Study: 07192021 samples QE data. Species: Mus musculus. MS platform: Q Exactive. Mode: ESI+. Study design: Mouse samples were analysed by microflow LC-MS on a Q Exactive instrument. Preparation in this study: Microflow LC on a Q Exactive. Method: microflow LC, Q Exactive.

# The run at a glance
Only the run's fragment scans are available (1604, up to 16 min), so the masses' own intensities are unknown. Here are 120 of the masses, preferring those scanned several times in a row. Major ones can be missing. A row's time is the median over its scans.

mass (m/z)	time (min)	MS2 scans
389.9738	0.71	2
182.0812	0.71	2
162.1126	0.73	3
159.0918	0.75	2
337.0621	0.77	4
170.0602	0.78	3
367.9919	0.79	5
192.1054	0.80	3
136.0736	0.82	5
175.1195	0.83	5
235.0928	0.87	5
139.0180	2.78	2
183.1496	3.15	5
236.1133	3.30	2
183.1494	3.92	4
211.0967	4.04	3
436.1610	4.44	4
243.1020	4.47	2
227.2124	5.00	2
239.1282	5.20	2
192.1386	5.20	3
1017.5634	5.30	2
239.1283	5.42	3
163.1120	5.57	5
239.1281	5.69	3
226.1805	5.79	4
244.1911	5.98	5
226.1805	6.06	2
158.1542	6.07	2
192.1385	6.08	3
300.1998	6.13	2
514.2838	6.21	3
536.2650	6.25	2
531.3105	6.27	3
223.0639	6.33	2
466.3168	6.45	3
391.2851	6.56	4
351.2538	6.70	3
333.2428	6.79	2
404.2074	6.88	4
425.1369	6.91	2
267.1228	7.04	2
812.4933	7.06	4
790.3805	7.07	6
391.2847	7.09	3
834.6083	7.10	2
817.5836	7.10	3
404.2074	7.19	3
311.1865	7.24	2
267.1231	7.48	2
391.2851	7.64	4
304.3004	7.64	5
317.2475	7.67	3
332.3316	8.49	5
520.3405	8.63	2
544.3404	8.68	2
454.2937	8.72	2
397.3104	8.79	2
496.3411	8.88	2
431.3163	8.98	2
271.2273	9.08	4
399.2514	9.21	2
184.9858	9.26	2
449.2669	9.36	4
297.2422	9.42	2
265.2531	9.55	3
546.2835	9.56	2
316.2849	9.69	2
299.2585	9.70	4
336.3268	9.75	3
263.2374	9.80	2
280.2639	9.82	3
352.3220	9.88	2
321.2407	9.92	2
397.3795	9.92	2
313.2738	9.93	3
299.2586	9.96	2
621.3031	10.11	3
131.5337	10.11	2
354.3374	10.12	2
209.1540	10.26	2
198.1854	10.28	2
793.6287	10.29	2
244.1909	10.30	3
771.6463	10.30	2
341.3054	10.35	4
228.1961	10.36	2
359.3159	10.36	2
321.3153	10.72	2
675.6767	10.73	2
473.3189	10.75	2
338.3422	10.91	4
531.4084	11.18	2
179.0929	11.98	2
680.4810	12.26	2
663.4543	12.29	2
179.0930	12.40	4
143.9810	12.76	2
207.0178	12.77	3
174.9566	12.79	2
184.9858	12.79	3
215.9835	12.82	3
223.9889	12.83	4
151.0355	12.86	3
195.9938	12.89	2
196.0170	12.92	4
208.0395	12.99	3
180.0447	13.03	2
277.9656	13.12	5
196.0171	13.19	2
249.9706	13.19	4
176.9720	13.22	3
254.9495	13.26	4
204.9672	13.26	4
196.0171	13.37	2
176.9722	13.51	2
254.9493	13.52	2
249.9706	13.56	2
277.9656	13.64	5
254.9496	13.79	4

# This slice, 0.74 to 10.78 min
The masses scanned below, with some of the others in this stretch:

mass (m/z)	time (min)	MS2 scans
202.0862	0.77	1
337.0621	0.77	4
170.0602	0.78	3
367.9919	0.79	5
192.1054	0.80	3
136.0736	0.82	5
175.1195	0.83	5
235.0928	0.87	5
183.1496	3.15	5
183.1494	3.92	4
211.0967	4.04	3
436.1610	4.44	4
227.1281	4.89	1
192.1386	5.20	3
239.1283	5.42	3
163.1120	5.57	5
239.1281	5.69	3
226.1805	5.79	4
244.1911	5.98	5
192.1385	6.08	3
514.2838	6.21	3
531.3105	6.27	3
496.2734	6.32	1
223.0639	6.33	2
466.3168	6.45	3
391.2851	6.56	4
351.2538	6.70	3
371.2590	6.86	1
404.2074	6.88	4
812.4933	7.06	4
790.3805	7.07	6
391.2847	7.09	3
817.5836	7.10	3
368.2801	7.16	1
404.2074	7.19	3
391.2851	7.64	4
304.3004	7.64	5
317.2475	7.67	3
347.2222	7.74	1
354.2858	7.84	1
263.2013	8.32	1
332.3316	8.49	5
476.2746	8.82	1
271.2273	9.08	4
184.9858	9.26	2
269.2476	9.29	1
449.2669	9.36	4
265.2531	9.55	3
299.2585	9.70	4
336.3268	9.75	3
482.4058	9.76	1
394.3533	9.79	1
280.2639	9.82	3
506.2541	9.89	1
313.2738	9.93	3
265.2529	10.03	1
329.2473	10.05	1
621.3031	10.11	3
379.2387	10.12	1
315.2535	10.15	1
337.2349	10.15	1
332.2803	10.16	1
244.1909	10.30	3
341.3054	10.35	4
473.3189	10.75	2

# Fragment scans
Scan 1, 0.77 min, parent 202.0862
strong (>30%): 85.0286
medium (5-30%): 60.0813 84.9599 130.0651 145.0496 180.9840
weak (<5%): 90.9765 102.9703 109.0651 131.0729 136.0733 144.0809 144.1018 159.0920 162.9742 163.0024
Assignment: Best ion formula, uncertain: C12H12NO2+. This scan alone may not settle the call. Confidence 0.80.
Annotated peaks: 85.0286: C4H5O2+ | 130.0651: C9H8N+ (loss of C3H4O2)

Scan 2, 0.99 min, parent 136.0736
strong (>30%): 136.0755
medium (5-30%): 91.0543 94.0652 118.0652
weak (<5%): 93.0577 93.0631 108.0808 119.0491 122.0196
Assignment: Composition C8H10NO+; not identified further. Confidence 0.92.
Annotated peaks: 91.0543: C7H7+ (loss of CH3NO) | 94.0652: C6H8N+ (loss of C2H2O) | 108.0808: C7H10N+ (loss of CO) | 118.0652: C8H8N+ (loss of H2O) | 119.0491: C8H7O+ (loss of NH3) | 136.0755: C8H10NO+ (precursor)

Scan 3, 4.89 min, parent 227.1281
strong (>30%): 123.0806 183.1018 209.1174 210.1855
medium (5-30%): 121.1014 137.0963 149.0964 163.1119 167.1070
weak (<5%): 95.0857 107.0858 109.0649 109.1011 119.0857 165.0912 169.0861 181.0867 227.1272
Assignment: Composition C12H19O4+; not identified further. Confidence 0.98.
Annotated peaks: 121.1014: C9H13+ | 123.0806: C8H11O+ | 137.0963: C9H13O+ (loss of C3H6O3) | 149.0964: C10H13O+ (loss of C2H6O3) | 163.1119: C11H15O+ (loss of CH2O2 + H2O) | 167.1070: C10H15O2+ (loss of C2H4O2) | 183.1018: C10H15O3+ (loss of C2H4O) | 209.1174: C12H17O3+ (loss of H2O) | 227.1272: C12H19O4+ (precursor)

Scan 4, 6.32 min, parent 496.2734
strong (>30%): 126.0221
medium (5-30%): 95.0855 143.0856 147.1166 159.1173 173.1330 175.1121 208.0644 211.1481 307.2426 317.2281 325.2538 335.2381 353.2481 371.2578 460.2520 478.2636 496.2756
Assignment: Composition C26H42NO6S+; not identified further. Confidence 1.00. Class: Steroids and steroid derivatives. May be an in-source fragment.
Annotated peaks: 95.0855: C7H11+ | 126.0221: C2H8NO3S+ | 143.0856: C11H11+ | 147.1166: C11H15+ | 159.1173: C12H15+ | 173.1330: C13H17+ | 175.1121: C12H15O+ | 208.0644: C7H14NO4S+ | 211.1481: C16H19+ | 307.2426: C23H31+ | 325.2538: C23H33O+ | 335.2381: C24H31O+ | 353.2481: C24H33O2+ | 371.2578: C24H35O3+ | 460.2520: C26H38NO4S+ (loss of 2 H2O) | 478.2636: C26H40NO5S+ (loss of H2O) | 496.2756: C26H42NO6S+ (precursor)

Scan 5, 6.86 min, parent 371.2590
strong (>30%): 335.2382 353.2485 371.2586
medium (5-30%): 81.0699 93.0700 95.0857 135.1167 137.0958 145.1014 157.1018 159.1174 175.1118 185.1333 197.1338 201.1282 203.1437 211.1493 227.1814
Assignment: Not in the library, but it fragments like 9-acetyl-17-hydroxy-10,14-dimethyl-20-oxahexacyclo[11.9.0.0<2,10>.0<4,9>.0<14, 19>.0<19,21>]docosane (CC(=O)C12CCCCC1CC1C3CC4OC45CC(O)CCC5(C)C3CCC12C) offset by -16.0313 = -CH4. That gives C24H34O3 ([M+H]+). Treat the relationship as a lead only.
Annotated peaks: 81.0699: C6H9+ | 93.0700: C7H9+ | 95.0857: C7H11+ | 135.1167: C10H15+ | 145.1014: C11H13+ | 157.1018: C12H13+ | 159.1174: C12H15+ | 175.1118: C12H15O+ | 185.1333: C14H17+ | 197.1338: C15H17+ | 201.1282: C14H17O+ | 203.1437: C14H19O+ | 211.1493: C16H19+ | 335.2382: C24H31O+ (loss of 2 H2O) | 353.2485: C24H33O2+ (loss of H2O) | 371.2586: C24H35O3+ (precursor)

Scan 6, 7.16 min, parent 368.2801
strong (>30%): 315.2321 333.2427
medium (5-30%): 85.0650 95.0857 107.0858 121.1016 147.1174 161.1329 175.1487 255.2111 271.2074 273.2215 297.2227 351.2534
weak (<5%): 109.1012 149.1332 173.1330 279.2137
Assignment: Ion C21H38NO4+, likely [M+NH4]+ of C21H34O4; structure open. Confidence 0.98. Class: Steroids and steroid derivatives.
Chance of each structure for C21H34O4 [M+NH4]+: CC(=O)C1CCC2(O)C3CCC4CC(O)CCC4(C)C3(O)CCC12C, p=0.12 | 3alpha,20alpha,21-Trihydroxy-5beta-pregnane-11-one, CC12CC(=O)C3C(CCC4CC(O)CCC43C)C1CCC2C(O)CO, p=0.11 | Pregnanetriolone, CC(O)C1(O)CCC2C3CCC4CC(O)CCC4(C)C3C(=O)CC21C, p=0.07 | CC(=O)C1CCC2C3CCC4CC(O)CCC4(C)C3C(O)C(O)C12C, p=0.03 | not listed, p=0.67
Annotated peaks: 85.0650: C5H9O+ | 95.0857: C7H11+ | 107.0858: C8H11+ | 109.1012: C8H13+ | 121.1016: C9H13+ | 147.1174: C11H15+ | 149.1332: C11H17+ | 161.1329: C12H17+ | 173.1330: C13H17+ | 175.1487: C13H19+ | 255.2111: C19H27+ | 273.2215: C19H29O+ | 297.2227: C21H29O+ | 315.2321: C21H31O2+ (loss of 2 H2O + NH3) | 333.2427: C21H33O3+ (loss of H2O + NH3) | 351.2534: C21H35O4+ (loss of NH3)

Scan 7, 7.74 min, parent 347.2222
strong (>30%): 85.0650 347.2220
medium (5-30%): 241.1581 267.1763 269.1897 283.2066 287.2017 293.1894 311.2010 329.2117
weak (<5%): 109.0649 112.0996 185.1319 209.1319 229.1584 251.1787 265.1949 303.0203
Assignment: Ion C21H31O4+, likely [M+H]+ of C21H30O4; structure open. Confidence 0.97. Class: Steroids and steroid derivatives.
Chance of each structure for C21H30O4 [M+H]+: CC(=O)C1CCC2C3=CC(=O)C4CC(O)CCC4(C)C3C(O)CC12C, p=0.09 | CC(=O)C1CCC2C3=CC(=O)C4CC(O)C(O)CC4(C)C3CCC12C, p=0.06 | CC(=O)C1CCC2C3C(=O)C=C4CC(O)CCC4(C)C3C(O)CC12C, p=0.05 | CC(=O)C1CCC2C3CC(O)C4=CC(=O)CC(O)C4(C)C3CCC12C, p=0.04 | not listed, p=0.76
Annotated peaks: 85.0650: C5H9O+ | 109.0649: C7H9O+ | 185.1319: C14H17+ | 229.1584: C16H21O+ | 241.1581: C17H21O+ | 265.1949: C20H25+ | 269.1897: C19H25O+ (loss of C2H6O3) | 283.2066: C20H27O+ (loss of CH2O2 + H2O) | 287.2017: C19H27O2+ (loss of C2H4O2) | 311.2010: C21H27O2+ (loss of 2 H2O) | 329.2117: C21H29O3+ (loss of H2O) | 347.2220: C21H31O4+ (precursor)

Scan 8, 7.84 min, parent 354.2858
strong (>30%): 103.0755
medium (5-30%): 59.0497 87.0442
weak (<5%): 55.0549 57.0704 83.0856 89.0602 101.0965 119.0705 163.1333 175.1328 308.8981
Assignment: Ion C17H40NO6+, likely [M+NH4]+ of C17H36O6; structure open. Confidence 0.95. Class: Organooxygen compounds.
Chance of each structure for C17H36O6 [M+NH4]+: CCCCOCCOCCOCOCCOCCOCCCC, p=0.42 | not listed, p=0.58
Annotated peaks: 59.0497: C3H7O+ | 87.0442: C4H7O2+ | 103.0755: C5H11O2+

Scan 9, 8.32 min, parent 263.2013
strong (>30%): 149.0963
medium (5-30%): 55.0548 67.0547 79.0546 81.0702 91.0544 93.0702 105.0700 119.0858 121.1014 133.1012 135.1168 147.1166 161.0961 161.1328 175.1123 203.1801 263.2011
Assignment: Composition C17H27O2+; not identified further. Confidence 1.00.
Annotated peaks: 55.0548: C4H7+ | 67.0547: C5H7+ | 79.0546: C6H7+ | 81.0702: C6H9+ | 91.0544: C7H7+ | 93.0702: C7H9+ | 105.0700: C8H9+ | 119.0858: C9H11+ | 121.1014: C9H13+ | 133.1012: C10H13+ | 135.1168: C10H15+ | 147.1166: C11H15+ | 149.0963: C10H13O+ | 161.0961: C11H13O+ | 161.1328: C12H17+ | 175.1123: C12H15O+ (loss of C5H12O) | 203.1801: C15H23+ (loss of C2H4O2) | 263.2011: C17H27O2+ (precursor)

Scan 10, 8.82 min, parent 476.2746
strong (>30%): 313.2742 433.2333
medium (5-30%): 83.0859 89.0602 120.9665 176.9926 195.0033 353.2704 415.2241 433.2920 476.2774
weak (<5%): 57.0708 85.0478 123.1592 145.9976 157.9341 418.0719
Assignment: Ion C21H44NNaO7P+, likely [M+Na]+ of C21H44NO7P; structure open. Confidence 0.97. Class: Glycerophospholipids.
Annotated peaks: 83.0859: C6H11+ | 89.0602: C4H9O2+ | 145.9976: C2H6NNaO3P+ | 176.9926: C3H7NaO5P+ | 195.0033: C3H9NaO6P+ | 313.2742: C19H37O3+ | 433.2333: C19H39NaO7P+ (loss of C2H5N) | 476.2774: C21H44NNaO7P+ (precursor)

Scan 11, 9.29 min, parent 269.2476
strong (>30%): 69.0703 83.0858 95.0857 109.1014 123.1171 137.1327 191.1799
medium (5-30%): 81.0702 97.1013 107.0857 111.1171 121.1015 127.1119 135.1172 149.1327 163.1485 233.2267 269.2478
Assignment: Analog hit: FA 16:1 | [M+H]+ | delta +14.0157 | +CH2. So [M+H]+ of C17H32O2. Likely change: one more CH2 (methylated form or homolog). The link is tentative.
Annotated peaks: 69.0703: C5H9+ | 81.0702: C6H9+ | 83.0858: C6H11+ | 95.0857: C7H11+ | 97.1013: C7H13+ | 107.0857: C8H11+ | 109.1014: C8H13+ | 111.1171: C8H15+ | 121.1015: C9H13+ | 123.1171: C9H15+ | 127.1119: C8H15O+ | 135.1172: C10H15+ | 137.1327: C10H17+ | 191.1799: C14H23+ | 233.2267: C17H29+ (loss of 2 H2O) | 269.2478: C17H33O2+ (precursor)

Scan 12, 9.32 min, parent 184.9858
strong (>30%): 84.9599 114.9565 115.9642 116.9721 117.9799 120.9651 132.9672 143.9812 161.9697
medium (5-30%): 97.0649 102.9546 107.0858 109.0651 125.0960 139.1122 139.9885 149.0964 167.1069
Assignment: Likely inorganic or metal-containing ion. Confidence 0.80.

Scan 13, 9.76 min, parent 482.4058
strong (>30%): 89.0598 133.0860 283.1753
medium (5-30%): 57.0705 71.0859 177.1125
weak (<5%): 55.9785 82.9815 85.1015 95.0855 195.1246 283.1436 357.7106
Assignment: Ion C25H56NO7+, likely [M+NH4]+ of C25H52O7; structure open. Confidence 0.92. Class: Organooxygen compounds.
Chance of each structure for C25H52O7 [M+NH4]+: CCCCCCCCCCCCCOCCOCCOCCOCCOCCOCCO, p=0.28 | CCCCCCCCCCCC(C)OCCOCCOCCOCCOCCOCCO (in silico), p=0.06 | not listed, p=0.66
Annotated peaks: 57.0705: C4H9+ | 71.0859: C5H11+ | 283.1753: C12H27O7+

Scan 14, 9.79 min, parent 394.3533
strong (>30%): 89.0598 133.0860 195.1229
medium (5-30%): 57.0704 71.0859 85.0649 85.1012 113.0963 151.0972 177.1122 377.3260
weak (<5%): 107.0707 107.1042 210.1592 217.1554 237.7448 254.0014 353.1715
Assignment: Ion C21H48NO5+, likely [M+NH4]+ of C21H44O5; structure open. Confidence 0.96. Class: Organooxygen compounds.
Chance of each structure for C21H44O5 [M+NH4]+: 2-[2-[2-(2-tridecoxyethoxy)ethoxy]ethoxy]ethanol, CCCCCCCCCCCCCOCCOCCOCCOCCO, p=0.13 | 2-[2-[2-(2-tridecan-7-yloxyethoxy)ethoxy]ethoxy]ethanol, CCCCCCC(CCCCCC)OCCOCCOCCOCCO, p=0.06 | CCCCCCCCCCCC(C)OCCOCCOCCOCCO (in silico), p=0.04 | not listed, p=0.77
Annotated peaks: 57.0704: C4H9+ | 71.0859: C5H11+ | 85.0649: C5H9O+ | 85.1012: C6H13+ | 107.0707: C4H11O3+ | 113.0963: C7H13O+ | 151.0972: C6H15O4+ | 195.1229: C8H19O5+ | 377.3260: C21H45O5+ (loss of NH3)

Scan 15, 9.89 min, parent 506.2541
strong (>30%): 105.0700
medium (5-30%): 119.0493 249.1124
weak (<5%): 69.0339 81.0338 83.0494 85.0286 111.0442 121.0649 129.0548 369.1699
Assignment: Best ion formula, uncertain: C30H36NO6+. Confidence 0.54.
Annotated peaks: 105.0700: C8H9+ | 119.0493: C8H7O+ | 249.1124: C14H17O4+

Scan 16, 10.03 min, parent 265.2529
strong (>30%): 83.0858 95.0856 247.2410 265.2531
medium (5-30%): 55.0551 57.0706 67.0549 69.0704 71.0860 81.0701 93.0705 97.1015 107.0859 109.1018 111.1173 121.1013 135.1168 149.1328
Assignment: Composition C18H33O+; not identified further. Confidence 1.00. Class: Fatty Acyls.
Annotated peaks: 55.0551: C4H7+ | 57.0706: C4H9+ | 67.0549: C5H7+ | 69.0704: C5H9+ | 71.0860: C5H11+ | 81.0701: C6H9+ | 83.0858: C6H11+ | 93.0705: C7H9+ | 95.0856: C7H11+ | 97.1015: C7H13+ | 107.0859: C8H11+ | 109.1018: C8H13+ | 111.1173: C8H15+ | 121.1013: C9H13+ | 135.1168: C10H15+ | 149.1328: C11H17+ | 265.2531: C18H33O+ (precursor)

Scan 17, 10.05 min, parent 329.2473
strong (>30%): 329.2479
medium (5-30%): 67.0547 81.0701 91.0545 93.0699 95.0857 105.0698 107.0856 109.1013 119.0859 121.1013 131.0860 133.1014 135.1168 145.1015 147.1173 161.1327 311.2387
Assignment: Composition C22H33O2+; not identified further. Confidence 1.00. Class: Fatty Acyls.
Annotated peaks: 67.0547: C5H7+ | 81.0701: C6H9+ | 91.0545: C7H7+ | 93.0699: C7H9+ | 95.0857: C7H11+ | 105.0698: C8H9+ | 107.0856: C8H11+ | 109.1013: C8H13+ | 119.0859: C9H11+ | 121.1013: C9H13+ | 131.0860: C10H11+ | 133.1014: C10H13+ | 135.1168: C10H15+ | 145.1015: C11H13+ | 147.1173: C11H15+ | 161.1327: C12H17+ | 329.2479: C22H33O2+ (precursor)

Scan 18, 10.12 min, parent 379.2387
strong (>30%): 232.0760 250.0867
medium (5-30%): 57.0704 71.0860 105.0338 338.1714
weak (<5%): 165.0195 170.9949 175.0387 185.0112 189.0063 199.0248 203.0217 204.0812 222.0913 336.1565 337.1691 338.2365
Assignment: C24H27NO2, seen as [M+NH4]+; assigned to Octocrylene, CCCCC(CC)COC(=O)C(C#N)=C(c1ccccc1)c1ccccc1. Confidence 0.95. Class: Benzene and substituted derivatives.
Chance of each structure for C24H27NO2 [M+NH4]+: Octocrylene, CCCCC(CC)COC(=O)C(C#N)=C(c1ccccc1)c1ccccc1, p=0.95 | not listed, p=0.05
Annotated peaks: 57.0704: C4H9+ from *CCCC | 71.0860: C5H11+ | 105.0338: C7H5O+ | 250.0867: C16H12NO2+ from *OC(=O)C(C#N)=C(c1ccccc1)c1ccccc1

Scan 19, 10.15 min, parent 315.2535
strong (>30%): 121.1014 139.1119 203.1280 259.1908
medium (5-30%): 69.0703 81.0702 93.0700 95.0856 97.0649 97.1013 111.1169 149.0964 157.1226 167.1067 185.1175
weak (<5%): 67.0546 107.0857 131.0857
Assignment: [M+H]+, C18H34O4, C(CC)COC(=O)CCCCCCCCC(=O)OCCCC, Dibutyl sebacate [level 2] Stereochemistry is not determined. (Fatty Acyls).
Annotated peaks: 67.0546: C5H7+ | 69.0703: C5H9+ | 81.0702: C6H9+ | 93.0700: C7H9+ | 95.0856: C7H11+ | 97.0649: C6H9O+ | 97.1013: C7H13+ | 107.0857: C8H11+ | 111.1169: C8H15+ | 121.1014: C9H13+ | 131.0857: C10H11+ | 139.1119: C9H15O+ | 149.0964: C10H13O+ | 157.1226: C9H17O2+ from *CCCCC(=O)OCCCC | 167.1067: C10H15O2+ | 185.1175: C10H17O3+ | 203.1280: C10H19O4+ | 259.1908: C14H27O4+ from *OC(=O)CCCCCCCCC(=O)OCCCC

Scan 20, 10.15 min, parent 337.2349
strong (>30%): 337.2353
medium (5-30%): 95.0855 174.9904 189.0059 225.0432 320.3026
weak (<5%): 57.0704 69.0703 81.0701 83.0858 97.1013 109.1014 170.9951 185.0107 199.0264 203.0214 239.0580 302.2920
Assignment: Elutes with scan 19, and the two masses fit one molecule, C18H34O4, as [M+H]+ there and [M+Na]+ here. So this ion is probably C18H34NaO4+.

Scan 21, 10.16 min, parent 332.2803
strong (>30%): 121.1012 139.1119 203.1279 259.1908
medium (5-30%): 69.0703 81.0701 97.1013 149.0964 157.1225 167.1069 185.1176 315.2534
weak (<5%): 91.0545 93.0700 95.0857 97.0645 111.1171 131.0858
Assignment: Comes out with scan 19, and together they fit one molecule, C18H34O4, as [M+H]+ there and [M+NH4]+ here. C18H34O4, seen as [M+NH4]+; assigned to Dibutyl sebacate, CCCCOC(=O)CCCCCCCCC(=O)OCCCC. Confidence 0.94. Class: Fatty Acyls.
Chance of each structure for C18H34O4 [M+NH4]+: Dibutyl sebacate, CCCCOC(=O)CCCCCCCCC(=O)OCCCC, p=0.94 | not listed, p=0.06
Annotated peaks: 69.0703: C5H9+ | 81.0701: C6H9+ | 93.0700: C7H9+ | 95.0857: C7H11+ | 97.1013: C7H13+ | 121.1012: C9H13+ | 139.1119: C9H15O+ | 149.0964: C10H13O+ | 157.1225: C9H17O2+ from *CCCCC(=O)OCCCC | 167.1069: C10H15O2+ | 203.1279: C10H19O4+ | 259.1908: C14H27O4+ from *OC(=O)CCCCCCCCC(=O)OCCCC | 315.2534: C18H35O4+ (loss of NH3)

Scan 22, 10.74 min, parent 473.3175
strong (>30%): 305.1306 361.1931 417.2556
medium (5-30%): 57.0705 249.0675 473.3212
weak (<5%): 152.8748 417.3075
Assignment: Ion C29H46O3P+, likely [M+H]+ of C29H45O3P; structure open. Confidence 0.92. Class: Benzene and substituted derivatives.
Chance of each structure for C29H45O3P [M+H]+: CC(C)(C)c1ccc(OP(C)(=O)Oc2ccc(C(C)(C)C)cc2C(C)(C)C)c(C(C)(C)C)c1, p=0.25 | bis(2,4-ditert-butylphenyl) methyl phosphite, COP(Oc1ccc(C(C)(C)C)cc1C(C)(C)C)Oc1ccc(C(C)(C)C)cc1C(C)(C)C, p=0.14 | Cc1cc(C(C)(C)C)c(OP(O)Oc2ccc(C(C)(C)C)cc2C(C)(C)C)c(C(C)(C)C)c1, p=0.11 | not listed, p=0.50
Annotated peaks: 57.0705: C4H9+ | 249.0675: C13H14O3P+ | 305.1306: C17H22O3P+ | 361.1931: C21H30O3P+ | 417.2556: C25H38O3P+ (loss of C4H8) | 473.3212: C29H46O3P+ (precursor)

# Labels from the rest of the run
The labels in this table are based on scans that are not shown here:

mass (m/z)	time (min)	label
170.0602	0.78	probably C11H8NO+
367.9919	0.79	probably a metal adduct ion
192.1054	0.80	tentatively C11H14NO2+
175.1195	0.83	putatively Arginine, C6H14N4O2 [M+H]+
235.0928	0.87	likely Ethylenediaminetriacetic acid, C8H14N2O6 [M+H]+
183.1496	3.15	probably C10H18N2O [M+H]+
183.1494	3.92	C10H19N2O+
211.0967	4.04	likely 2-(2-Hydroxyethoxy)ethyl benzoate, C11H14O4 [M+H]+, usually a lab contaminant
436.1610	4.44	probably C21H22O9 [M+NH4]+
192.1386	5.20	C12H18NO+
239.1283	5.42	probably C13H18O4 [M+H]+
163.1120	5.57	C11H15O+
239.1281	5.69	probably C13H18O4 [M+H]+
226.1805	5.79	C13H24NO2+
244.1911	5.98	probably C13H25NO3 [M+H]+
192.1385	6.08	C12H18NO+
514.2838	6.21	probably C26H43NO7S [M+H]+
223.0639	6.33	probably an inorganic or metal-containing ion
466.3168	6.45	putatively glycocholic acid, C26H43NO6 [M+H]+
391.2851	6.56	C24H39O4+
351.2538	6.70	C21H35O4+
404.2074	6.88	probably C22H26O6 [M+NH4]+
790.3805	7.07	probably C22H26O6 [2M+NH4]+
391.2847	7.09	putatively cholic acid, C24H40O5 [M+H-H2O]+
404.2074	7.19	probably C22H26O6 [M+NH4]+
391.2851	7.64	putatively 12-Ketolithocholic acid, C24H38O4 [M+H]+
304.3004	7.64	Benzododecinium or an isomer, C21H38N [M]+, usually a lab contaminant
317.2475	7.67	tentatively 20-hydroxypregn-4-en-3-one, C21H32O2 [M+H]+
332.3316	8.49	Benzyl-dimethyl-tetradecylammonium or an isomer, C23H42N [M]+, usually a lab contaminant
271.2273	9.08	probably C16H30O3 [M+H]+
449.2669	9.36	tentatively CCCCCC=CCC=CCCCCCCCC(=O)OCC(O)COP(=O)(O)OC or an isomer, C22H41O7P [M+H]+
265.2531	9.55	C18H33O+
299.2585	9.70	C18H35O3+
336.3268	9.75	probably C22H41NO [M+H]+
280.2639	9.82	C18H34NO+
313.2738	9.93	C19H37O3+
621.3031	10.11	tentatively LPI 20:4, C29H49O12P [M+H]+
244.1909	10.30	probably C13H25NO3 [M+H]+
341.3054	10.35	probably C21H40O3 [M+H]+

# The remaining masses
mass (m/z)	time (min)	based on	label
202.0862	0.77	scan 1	tentatively C12H12NO2+
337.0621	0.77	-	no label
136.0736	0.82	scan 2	C8H10NO+
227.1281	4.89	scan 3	C12H19O4+
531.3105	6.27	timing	probably [M+NH4]+ of the molecule that gives 514.2838 (C26H43NO7S)
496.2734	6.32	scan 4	C26H42NO6S+
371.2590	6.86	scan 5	probably C24H34O3 [M+H]+
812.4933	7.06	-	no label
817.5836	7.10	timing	probably [2M+H]+ of the molecule that gives 391.2847 (putatively cholic acid)
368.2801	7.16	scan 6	probably C21H34O4 [M+NH4]+
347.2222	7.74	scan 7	probably C21H30O4 [M+H]+
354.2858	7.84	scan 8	probably C17H36O6 [M+NH4]+
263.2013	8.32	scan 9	C17H27O2+
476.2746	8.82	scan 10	probably C21H44NO7P [M+Na]+
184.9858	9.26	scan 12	probably an inorganic or metal-containing ion
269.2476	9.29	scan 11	probably C17H32O2 [M+H]+
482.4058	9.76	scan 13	probably C25H52O7 [M+NH4]+
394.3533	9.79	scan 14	probably C21H44O5 [M+NH4]+
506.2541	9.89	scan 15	tentatively C30H36NO6+
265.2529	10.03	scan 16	C18H33O+
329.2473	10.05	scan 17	C22H33O2+
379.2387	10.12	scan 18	Octocrylene, C24H27NO2 [M+NH4]+, usually a lab contaminant
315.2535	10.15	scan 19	putatively Dibutyl sebacate, C18H34O4 [M+H]+, usually a lab contaminant
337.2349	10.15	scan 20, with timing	probably [M+Na]+ of the molecule that gives 315.2535 (putatively Dibutyl sebacate), usually a lab contaminant
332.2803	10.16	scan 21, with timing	probably [M+NH4]+ of the molecule that gives 315.2535 (putatively Dibutyl sebacate), usually a lab contaminant
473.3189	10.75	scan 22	probably C29H45O3P [M+H]+

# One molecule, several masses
- At 6.21 min, 2 masses probably come from one molecule, C26H43NO7S: 514.2838 [M+H]+ and 531.3105 [M+NH4]+.
- At 7.09 min, 2 masses probably come from one molecule, putatively cholic acid (C24H40O5): 391.2847 [M+H-H2O]+ and 817.5836 [2M+H]+.
- At 10.15 min, 3 masses probably come from one molecule, putatively Dibutyl sebacate (C18H34O4), usually a lab contaminant: 315.2535 [M+H]+, 337.2349 [M+Na]+ and 332.2803 [M+NH4]+.